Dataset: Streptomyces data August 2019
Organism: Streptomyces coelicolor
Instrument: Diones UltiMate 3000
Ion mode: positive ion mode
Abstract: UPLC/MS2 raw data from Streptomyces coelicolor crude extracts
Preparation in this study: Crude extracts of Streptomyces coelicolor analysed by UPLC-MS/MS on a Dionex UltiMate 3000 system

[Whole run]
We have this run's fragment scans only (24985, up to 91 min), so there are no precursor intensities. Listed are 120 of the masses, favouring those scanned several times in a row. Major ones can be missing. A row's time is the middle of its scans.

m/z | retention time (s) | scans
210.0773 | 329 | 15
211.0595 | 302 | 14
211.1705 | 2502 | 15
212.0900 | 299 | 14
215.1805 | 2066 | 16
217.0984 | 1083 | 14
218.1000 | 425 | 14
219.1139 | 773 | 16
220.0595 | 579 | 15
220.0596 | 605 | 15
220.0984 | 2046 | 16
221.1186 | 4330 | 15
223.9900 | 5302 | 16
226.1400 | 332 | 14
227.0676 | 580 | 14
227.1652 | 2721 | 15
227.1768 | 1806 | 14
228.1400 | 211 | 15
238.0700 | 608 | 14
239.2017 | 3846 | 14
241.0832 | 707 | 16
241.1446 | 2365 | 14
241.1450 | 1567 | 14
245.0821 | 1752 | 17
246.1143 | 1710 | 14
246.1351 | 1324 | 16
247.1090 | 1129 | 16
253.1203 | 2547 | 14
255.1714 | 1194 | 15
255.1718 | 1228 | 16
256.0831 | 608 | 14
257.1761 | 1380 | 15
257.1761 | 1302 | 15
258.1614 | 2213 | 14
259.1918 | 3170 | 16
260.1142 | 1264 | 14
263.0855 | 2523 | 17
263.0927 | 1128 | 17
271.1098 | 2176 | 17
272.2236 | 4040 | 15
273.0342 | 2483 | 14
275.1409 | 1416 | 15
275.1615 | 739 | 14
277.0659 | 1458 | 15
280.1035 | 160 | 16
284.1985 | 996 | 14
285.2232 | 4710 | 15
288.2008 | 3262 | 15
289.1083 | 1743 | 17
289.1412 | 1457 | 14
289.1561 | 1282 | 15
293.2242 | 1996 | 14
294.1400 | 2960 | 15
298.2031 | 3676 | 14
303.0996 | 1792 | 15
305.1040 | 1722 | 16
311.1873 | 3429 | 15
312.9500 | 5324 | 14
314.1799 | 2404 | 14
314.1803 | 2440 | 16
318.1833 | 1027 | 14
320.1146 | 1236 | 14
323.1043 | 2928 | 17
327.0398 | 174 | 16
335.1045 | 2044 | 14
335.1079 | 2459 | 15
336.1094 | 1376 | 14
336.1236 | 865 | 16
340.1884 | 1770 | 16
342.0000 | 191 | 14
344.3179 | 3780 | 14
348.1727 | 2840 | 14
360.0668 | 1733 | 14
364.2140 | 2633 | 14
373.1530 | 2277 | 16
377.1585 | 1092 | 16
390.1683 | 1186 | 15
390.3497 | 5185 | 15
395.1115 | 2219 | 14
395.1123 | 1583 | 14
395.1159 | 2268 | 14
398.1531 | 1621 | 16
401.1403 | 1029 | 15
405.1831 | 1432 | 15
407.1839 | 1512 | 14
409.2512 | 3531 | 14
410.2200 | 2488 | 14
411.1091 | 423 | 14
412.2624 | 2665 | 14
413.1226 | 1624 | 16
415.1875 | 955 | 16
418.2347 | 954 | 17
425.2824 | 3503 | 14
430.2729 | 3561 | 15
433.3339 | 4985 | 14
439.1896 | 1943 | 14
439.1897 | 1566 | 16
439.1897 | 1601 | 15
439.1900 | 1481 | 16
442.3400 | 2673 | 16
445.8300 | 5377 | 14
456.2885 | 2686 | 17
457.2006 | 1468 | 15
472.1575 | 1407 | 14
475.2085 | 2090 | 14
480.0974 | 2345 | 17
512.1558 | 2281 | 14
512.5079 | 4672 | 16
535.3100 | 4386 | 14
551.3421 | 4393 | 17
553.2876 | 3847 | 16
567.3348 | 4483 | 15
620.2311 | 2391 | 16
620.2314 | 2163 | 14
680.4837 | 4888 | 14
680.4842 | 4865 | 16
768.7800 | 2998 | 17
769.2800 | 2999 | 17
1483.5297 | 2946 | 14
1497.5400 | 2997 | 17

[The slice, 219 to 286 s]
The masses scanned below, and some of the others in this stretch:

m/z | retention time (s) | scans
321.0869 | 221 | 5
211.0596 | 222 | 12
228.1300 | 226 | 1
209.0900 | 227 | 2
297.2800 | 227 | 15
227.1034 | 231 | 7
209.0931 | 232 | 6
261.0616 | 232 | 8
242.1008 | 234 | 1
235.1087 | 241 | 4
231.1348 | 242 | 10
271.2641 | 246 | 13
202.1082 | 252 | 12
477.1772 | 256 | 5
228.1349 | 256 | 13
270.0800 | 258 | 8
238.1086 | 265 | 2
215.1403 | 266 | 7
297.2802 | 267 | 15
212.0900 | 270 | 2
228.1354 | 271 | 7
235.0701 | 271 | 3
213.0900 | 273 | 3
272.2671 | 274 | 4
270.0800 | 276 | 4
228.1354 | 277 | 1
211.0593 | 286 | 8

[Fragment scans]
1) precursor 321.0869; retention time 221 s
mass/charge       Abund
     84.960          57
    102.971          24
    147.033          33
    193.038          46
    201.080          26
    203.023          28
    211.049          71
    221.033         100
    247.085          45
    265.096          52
Reads as calcium adduct ion (CaC11H21O8+). Confidence 0.76.

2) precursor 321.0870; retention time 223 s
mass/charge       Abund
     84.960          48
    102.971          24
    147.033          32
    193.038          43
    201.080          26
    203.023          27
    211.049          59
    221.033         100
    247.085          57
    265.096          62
Reads as calcium adduct ion (CaC11H21O8+). Confidence 0.76.

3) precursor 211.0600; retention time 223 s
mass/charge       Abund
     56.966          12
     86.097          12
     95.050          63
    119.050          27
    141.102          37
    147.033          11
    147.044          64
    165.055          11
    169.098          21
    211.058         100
Mass differences fit CH2O2 to 165.055, CH2O2 + H2O to 147.044. Small ions: 95.050 C6H7O+. No confident formula. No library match.

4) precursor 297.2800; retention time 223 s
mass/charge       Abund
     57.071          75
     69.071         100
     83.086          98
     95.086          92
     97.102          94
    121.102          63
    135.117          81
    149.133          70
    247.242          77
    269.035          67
A weak lead: FA 18:1 methyl ester, C19H36O2, [M+H]+. Confidence 0.63.
Peaks: 57.071 = C4H9+; 69.071 = C5H9+; 83.086 = C6H11+; 95.086 = C7H11+; 97.102 = C7H13+; 121.102 = C9H13+; 135.117 = C10H15+; 149.133 = C11H17+; 247.242 = C18H31+

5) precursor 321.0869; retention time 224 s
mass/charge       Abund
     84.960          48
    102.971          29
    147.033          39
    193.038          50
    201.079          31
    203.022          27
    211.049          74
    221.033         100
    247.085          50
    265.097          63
Reads as calcium adduct ion (CaC11H21O8+). Confidence 0.76.

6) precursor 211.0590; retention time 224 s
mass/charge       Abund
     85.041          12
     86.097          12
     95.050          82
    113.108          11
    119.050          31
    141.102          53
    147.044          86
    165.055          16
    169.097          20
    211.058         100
Small ions: 95.050 C6H7O+, 85.041 C3H5N2O+. No confident formula. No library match.

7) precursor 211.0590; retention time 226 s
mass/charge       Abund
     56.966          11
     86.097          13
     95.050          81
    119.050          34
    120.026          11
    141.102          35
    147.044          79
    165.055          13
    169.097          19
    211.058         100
Small ions: 95.050 C6H7O+. No confident formula. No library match.

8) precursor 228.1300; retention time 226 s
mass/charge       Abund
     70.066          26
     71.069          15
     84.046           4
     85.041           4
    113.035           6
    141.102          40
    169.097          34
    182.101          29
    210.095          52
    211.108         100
No confident formula. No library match.

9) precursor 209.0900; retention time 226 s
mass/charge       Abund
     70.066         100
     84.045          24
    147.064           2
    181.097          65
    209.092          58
Small ions: 84.045 C4H6NO+, 70.066 C4H8N+. Commonly read as 84.045 (glutamate or glutamine fragment), 70.066 (proline immonium), though other structures fit. No confident formula. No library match.

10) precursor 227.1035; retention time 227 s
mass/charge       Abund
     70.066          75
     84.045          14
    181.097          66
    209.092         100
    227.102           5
Tentatively Cyclo(Pro-Glu), O=C(O)CCC1NC(=O)C2CCCN2C1=O or a related isomer (C10H14N2O4, [M+H]+). Confidence 0.59. Class: Carboxylic acids and derivatives.
Peaks: 70.066 = C4H8N+; 84.045 = C4H6NO+; 181.097 = C9H13N2O2+ (loss of CH2O2); 209.092 = C10H13N2O3+ (loss of H2O); 227.102 = precursor

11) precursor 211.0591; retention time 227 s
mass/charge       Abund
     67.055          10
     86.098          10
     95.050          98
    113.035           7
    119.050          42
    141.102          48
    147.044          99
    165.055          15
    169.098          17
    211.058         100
Composition C8H12NaO5+; not identified further. Another ion of the same compound would help confirm this.

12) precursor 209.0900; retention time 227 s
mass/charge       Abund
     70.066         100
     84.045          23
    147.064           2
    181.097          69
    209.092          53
Small ions: 84.045 C4H6NO+, 70.066 C4H8N+. Commonly read as 84.045 (glutamate or glutamine fragment), 70.066 (proline immonium), though other structures fit. No confident formula. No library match.

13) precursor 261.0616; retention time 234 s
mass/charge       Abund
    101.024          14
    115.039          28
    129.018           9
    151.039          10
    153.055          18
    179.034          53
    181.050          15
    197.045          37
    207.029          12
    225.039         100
Composition C10H13O8+; not identified further. Confidence 0.99.
Peaks: 101.024 = C4H5O3+; 115.039 = C5H7O3+; 129.018 = C5H5O4+; 151.039 = C8H7O3+; 153.055 = C8H9O3+; 179.034 = C9H7O4+; 181.050 = C9H9O4+ (loss of CH4O4); 197.045 = C9H9O5+ (loss of CH2O2 + H2O); 207.029 = C10H7O5+ (loss of 3 H2O); 225.039 = C10H9O6+ (loss of 2 H2O)

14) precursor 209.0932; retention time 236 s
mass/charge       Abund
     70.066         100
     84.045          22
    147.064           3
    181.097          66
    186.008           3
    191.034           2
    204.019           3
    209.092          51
Composition C10H13N2O3+; not identified further. Confidence 1.00. Class: Carboxylic acids and derivatives.
Peaks: 70.066 = C4H8N+; 84.045 = C4H6NO+; 181.097 = C9H13N2O2+ (loss of CO); 209.092 = precursor

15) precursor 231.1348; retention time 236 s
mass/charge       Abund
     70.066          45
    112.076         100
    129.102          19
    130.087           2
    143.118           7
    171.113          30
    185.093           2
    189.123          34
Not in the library, but it fragments like 2,5-Bis(acetylamino)pentanoic acid (CC(=O)NCCCC(NC(C)=O)C(=O)O) offset by +14.0157 = +CH2. Likely C10H18N2O4, observed as [M+H]+. Probably one more CH2 (methylated form or homolog); the site is not known. The scaffold is a hypothesis.
Peaks: 70.066 = C4H8N+; 112.076 = C6H10NO+; 129.102 = C6H13N2O+; 130.087 = C6H12NO2+; 143.118 = C7H15N2O+ (loss of C3H4O3); 171.113 = C8H15N2O2+ (loss of C2H4O2); 185.093 = C8H13N2O3+ (loss of C2H6O); 189.123 = C8H17N2O3+ (loss of C2H2O)

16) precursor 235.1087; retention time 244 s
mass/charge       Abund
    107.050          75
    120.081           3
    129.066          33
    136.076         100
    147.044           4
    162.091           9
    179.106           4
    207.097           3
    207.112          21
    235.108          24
Tentatively cyclo(L-Tyr-Ala), CC1NC(=O)C(Cc2ccc(O)cc2)NC1=O or a related isomer (C12H14N2O3, [M+H]+). Confidence 0.69. Class: Carboxylic acids and derivatives.
Peaks: 107.050 = C7H7O+; 129.066 = C5H9N2O2+; 136.076 = C8H10NO+ (loss of C4H5NO2); 147.044 = C9H7O2+ (loss of C3H8N2O); 162.091 = C10H12NO+ (loss of C2H3NO2); 207.112 = C11H15N2O2+ (loss of CO); 235.108 = precursor

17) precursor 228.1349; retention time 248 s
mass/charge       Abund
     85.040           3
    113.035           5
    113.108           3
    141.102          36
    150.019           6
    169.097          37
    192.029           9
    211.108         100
Ion C10H18N3O3+, likely [M+H]+ of C10H17N3O3; structure open. Confidence 0.88. Class: Carboxylic acids and derivatives.
Peaks: 113.035 = C4H5N2O2+; 141.102 = C7H13N2O+ (loss of C3H5NO2); 169.097 = C8H13N2O2+ (loss of C2H5NO); 211.108 = C10H15N2O3+ (loss of NH3)
Candidates for C10H17N3O3 [M+H]+, with the chance of each: Cordycedipeptide A, CCC(C)C1NC(=O)C(CC(N)=O)NC1=O 39%; CC(C)CC1NC(=O)C(CC(N)=O)NC1=O 20%; none of these 41%

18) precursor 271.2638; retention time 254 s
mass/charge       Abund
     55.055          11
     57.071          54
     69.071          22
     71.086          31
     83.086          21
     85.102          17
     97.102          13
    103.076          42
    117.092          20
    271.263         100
Ion C17H35O2+, likely [M+H]+ of C17H34O2; structure open. Confidence 0.99. Class: Fatty Acyls.
Peaks: 55.055 = C4H7+; 57.071 = C4H9+; 69.071 = C5H9+; 71.086 = C5H11+; 83.086 = C6H11+; 85.102 = C6H13+; 97.102 = C7H13+; 103.076 = C5H11O2+; 117.092 = C6H13O2+; 271.263 = precursor
Candidates for C17H34O2 [M+H]+, with the chance of each: Methyl hexadecanoate, CCCCCCCCCCCCCCCC(=O)OC 38%; none of these 62%

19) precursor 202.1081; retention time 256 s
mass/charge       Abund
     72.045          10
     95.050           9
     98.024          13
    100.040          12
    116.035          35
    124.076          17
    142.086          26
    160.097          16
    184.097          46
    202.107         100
Composition C9H16NO4+; not identified further. Confidence 1.00. Class: Organooxygen compounds.
Peaks: 72.045 = C3H6NO+; 95.050 = C6H7O+; 98.024 = C4H4NO2+; 100.040 = C4H6NO2+; 116.035 = C4H6NO3+ (loss of C5H10O); 124.076 = C7H10NO+ (loss of C2H6O3); 142.086 = C7H12NO2+ (loss of C2H4O2); 160.097 = C7H14NO3+ (loss of C2H2O); 184.097 = C9H14NO3+ (loss of H2O); 202.107 = precursor

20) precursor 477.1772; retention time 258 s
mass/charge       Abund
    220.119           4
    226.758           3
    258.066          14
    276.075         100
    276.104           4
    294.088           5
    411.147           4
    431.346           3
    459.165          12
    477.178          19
Mass differences fit H2O to 459.165. Candidate ion formulas, none certain: C23H26N4NaO6+ 0.22. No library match.

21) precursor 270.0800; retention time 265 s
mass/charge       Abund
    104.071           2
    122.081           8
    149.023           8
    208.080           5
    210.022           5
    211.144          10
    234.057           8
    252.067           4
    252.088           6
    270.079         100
Mass differences fit 2 H2O to 234.057. Small ions: 104.071 C4H10NO2+. No confident formula. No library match.

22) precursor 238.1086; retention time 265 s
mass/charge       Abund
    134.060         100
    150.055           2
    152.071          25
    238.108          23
Composition C12H16NO4+; not identified further. Confidence 0.99.
Peaks: 134.060 = C8H8NO+; 152.071 = C8H10NO2+ (loss of C4H6O2); 238.108 = precursor

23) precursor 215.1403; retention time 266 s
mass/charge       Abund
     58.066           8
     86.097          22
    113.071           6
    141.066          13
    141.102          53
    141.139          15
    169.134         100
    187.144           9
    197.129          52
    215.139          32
Ion C10H19N2O3+, likely [M+H]+ of C10H18N2O3; structure open. Confidence 0.98.
Peaks: 58.066 = C3H8N+; 86.097 = C5H12N+; 113.071 = C5H9N2O+; 141.066 = C6H9N2O2+ (loss of C4H10O); 141.102 = C7H13N2O+ (loss of C3H6O2); 141.139 = C8H17N2+ (loss of C2H2O3); 169.134 = C9H17N2O+ (loss of CH2O2); 187.144 = C9H19N2O2+ (loss of CO); 197.129 = C10H17N2O2+ (loss of H2O); 215.139 = precursor
Candidates for C10H18N2O3 [M+H]+, with the chance of each: CC(C)CC1NC(=O)C(C(C)O)NC1=O 20%; 3-butan-2-yl-6-(1-hydroxyethyl)piperazine-2,5-dione, CCC(C)C1NC(=O)C(C(C)O)NC1=O (in silico) 8%; none of these 72%

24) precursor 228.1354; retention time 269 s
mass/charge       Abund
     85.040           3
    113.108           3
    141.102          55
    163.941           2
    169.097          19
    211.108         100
Ion C10H18N3O3+, likely [M+H]+ of C10H17N3O3; structure open. Confidence 0.89. Class: Carboxylic acids and derivatives.
Peaks: 141.102 = C7H13N2O+ (loss of C3H5NO2); 169.097 = C8H13N2O2+ (loss of C2H5NO); 211.108 = C10H15N2O3+ (loss of NH3)
Candidates for C10H17N3O3 [M+H]+, with the chance of each: Cordycedipeptide A, CCC(C)C1NC(=O)C(CC(N)=O)NC1=O 39%; CC(C)CC1NC(=O)C(CC(N)=O)NC1=O 20%; none of these 41%

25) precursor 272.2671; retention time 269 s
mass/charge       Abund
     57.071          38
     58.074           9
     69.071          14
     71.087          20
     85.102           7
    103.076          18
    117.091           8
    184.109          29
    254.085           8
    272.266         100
Ion C17H35O2+, likely [M+H]+ of C17H34O2; structure open. Confidence 0.88. Class: Fatty Acyls. The selected precursor is its M+1 isotope peak.

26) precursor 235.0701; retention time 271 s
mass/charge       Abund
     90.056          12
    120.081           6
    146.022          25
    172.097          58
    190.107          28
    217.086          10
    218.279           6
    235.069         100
Small ions: 120.081 C8H10N+, 90.056 C3H8NO2+. No confident formula. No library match.

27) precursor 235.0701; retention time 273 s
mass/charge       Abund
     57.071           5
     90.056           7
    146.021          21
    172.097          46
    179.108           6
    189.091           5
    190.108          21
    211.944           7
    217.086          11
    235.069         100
Small ions: 90.056 C3H8NO2+, 57.071 C4H9+. No confident formula. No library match.

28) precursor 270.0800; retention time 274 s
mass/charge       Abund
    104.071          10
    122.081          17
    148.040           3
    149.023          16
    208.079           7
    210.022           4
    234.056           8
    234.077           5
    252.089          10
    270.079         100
Small ions: 104.071 C4H10NO2+. No confident formula. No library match.

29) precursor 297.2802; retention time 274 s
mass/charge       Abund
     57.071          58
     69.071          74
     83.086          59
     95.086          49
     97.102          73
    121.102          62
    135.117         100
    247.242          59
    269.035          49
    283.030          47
Composition C19H37O2+; not identified further. Confidence 1.00. Class: Fatty Acyls.
Peaks: 57.071 = C4H9+; 69.071 = C5H9+; 83.086 = C6H11+; 95.086 = C7H11+; 97.102 = C7H13+; 121.102 = C9H13+; 135.117 = C10H15+; 247.242 = C18H31+

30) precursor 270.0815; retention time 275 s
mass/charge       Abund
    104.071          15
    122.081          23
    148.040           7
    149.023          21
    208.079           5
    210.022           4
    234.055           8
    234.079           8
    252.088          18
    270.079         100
Small ions: 122.081 C4H12NO3+, 104.071 C4H10NO2+. No confident formula. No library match.

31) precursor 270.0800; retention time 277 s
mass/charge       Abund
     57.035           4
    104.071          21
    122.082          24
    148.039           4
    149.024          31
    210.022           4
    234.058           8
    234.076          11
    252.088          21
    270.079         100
Mass differences fit 2 H2O to 234.058. Small ions: 104.071 C4H10NO2+, 57.035 C3H5O+. No confident formula. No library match.

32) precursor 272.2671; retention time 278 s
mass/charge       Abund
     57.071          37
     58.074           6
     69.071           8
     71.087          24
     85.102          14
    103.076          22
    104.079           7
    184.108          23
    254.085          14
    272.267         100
Ion C17H35O2+, likely [M+H]+ of C17H34O2; structure open. Confidence 0.88. Class: Fatty Acyls. The selected precursor is its M+1 isotope peak.

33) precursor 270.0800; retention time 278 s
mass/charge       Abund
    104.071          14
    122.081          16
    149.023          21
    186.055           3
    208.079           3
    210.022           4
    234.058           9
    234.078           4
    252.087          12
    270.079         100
Mass differences fit 2 H2O to 234.058. Small ions: 104.071 C4H10NO2+. Candidate ion formulas, none certain: C12H16NO4S+ 0.46. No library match.

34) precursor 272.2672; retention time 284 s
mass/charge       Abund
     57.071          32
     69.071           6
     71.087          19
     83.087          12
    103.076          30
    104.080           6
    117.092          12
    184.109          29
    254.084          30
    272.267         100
Ion C17H35O2+, likely [M+H]+ of C17H34O2; structure open. Confidence 0.90. Class: Fatty Acyls. The selected precursor is its M+1 isotope peak.

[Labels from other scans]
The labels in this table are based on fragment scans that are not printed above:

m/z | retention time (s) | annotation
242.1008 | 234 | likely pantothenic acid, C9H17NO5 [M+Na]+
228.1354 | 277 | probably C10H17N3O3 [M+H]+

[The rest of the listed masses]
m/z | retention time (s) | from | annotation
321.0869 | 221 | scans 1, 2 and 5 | probably a calcium adduct ion
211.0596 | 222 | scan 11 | probably C8H12NaO5+
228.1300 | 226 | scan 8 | no label
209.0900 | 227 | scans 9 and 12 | no label
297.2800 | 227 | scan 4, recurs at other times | tentatively FA 18:1 methyl ester, C19H36O2 [M+H]+ (perhaps background, or a peak's tail)
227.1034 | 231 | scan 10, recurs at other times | tentatively Cyclo(Pro-Glu) or an isomer, C10H14N2O4 [M+H]+ (perhaps background, or a peak's tail)
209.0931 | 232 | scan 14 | C10H13N2O3+
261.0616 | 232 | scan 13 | C10H13O8+
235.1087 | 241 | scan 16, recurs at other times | tentatively cyclo(L-Tyr-Ala) or an isomer, C12H14N2O3 [M+H]+ (perhaps background, or a peak's tail)
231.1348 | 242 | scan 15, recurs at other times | probably C10H18N2O4 [M+H]+ (perhaps background, or a peak's tail)
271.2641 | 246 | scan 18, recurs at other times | probably C17H34O2 [M+H]+ (perhaps background, or a peak's tail)
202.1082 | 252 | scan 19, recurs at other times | C9H16NO4+ (perhaps background, or a peak's tail)
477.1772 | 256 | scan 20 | no label
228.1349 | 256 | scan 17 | probably C10H17N3O3 [M+H]+
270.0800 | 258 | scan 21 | no label
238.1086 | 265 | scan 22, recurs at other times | C12H16NO4+ (perhaps background, or a peak's tail)
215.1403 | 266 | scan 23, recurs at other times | probably C10H18N2O3 [M+H]+ (perhaps background, or a peak's tail)
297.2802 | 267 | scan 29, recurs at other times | C19H37O2+ (perhaps background, or a peak's tail)
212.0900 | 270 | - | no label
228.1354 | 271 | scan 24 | probably C10H17N3O3 [M+H]+
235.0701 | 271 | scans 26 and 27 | no label
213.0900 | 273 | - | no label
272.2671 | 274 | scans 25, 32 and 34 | perhaps an isotope peak of C17H35O2+
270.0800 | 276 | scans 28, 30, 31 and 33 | no label
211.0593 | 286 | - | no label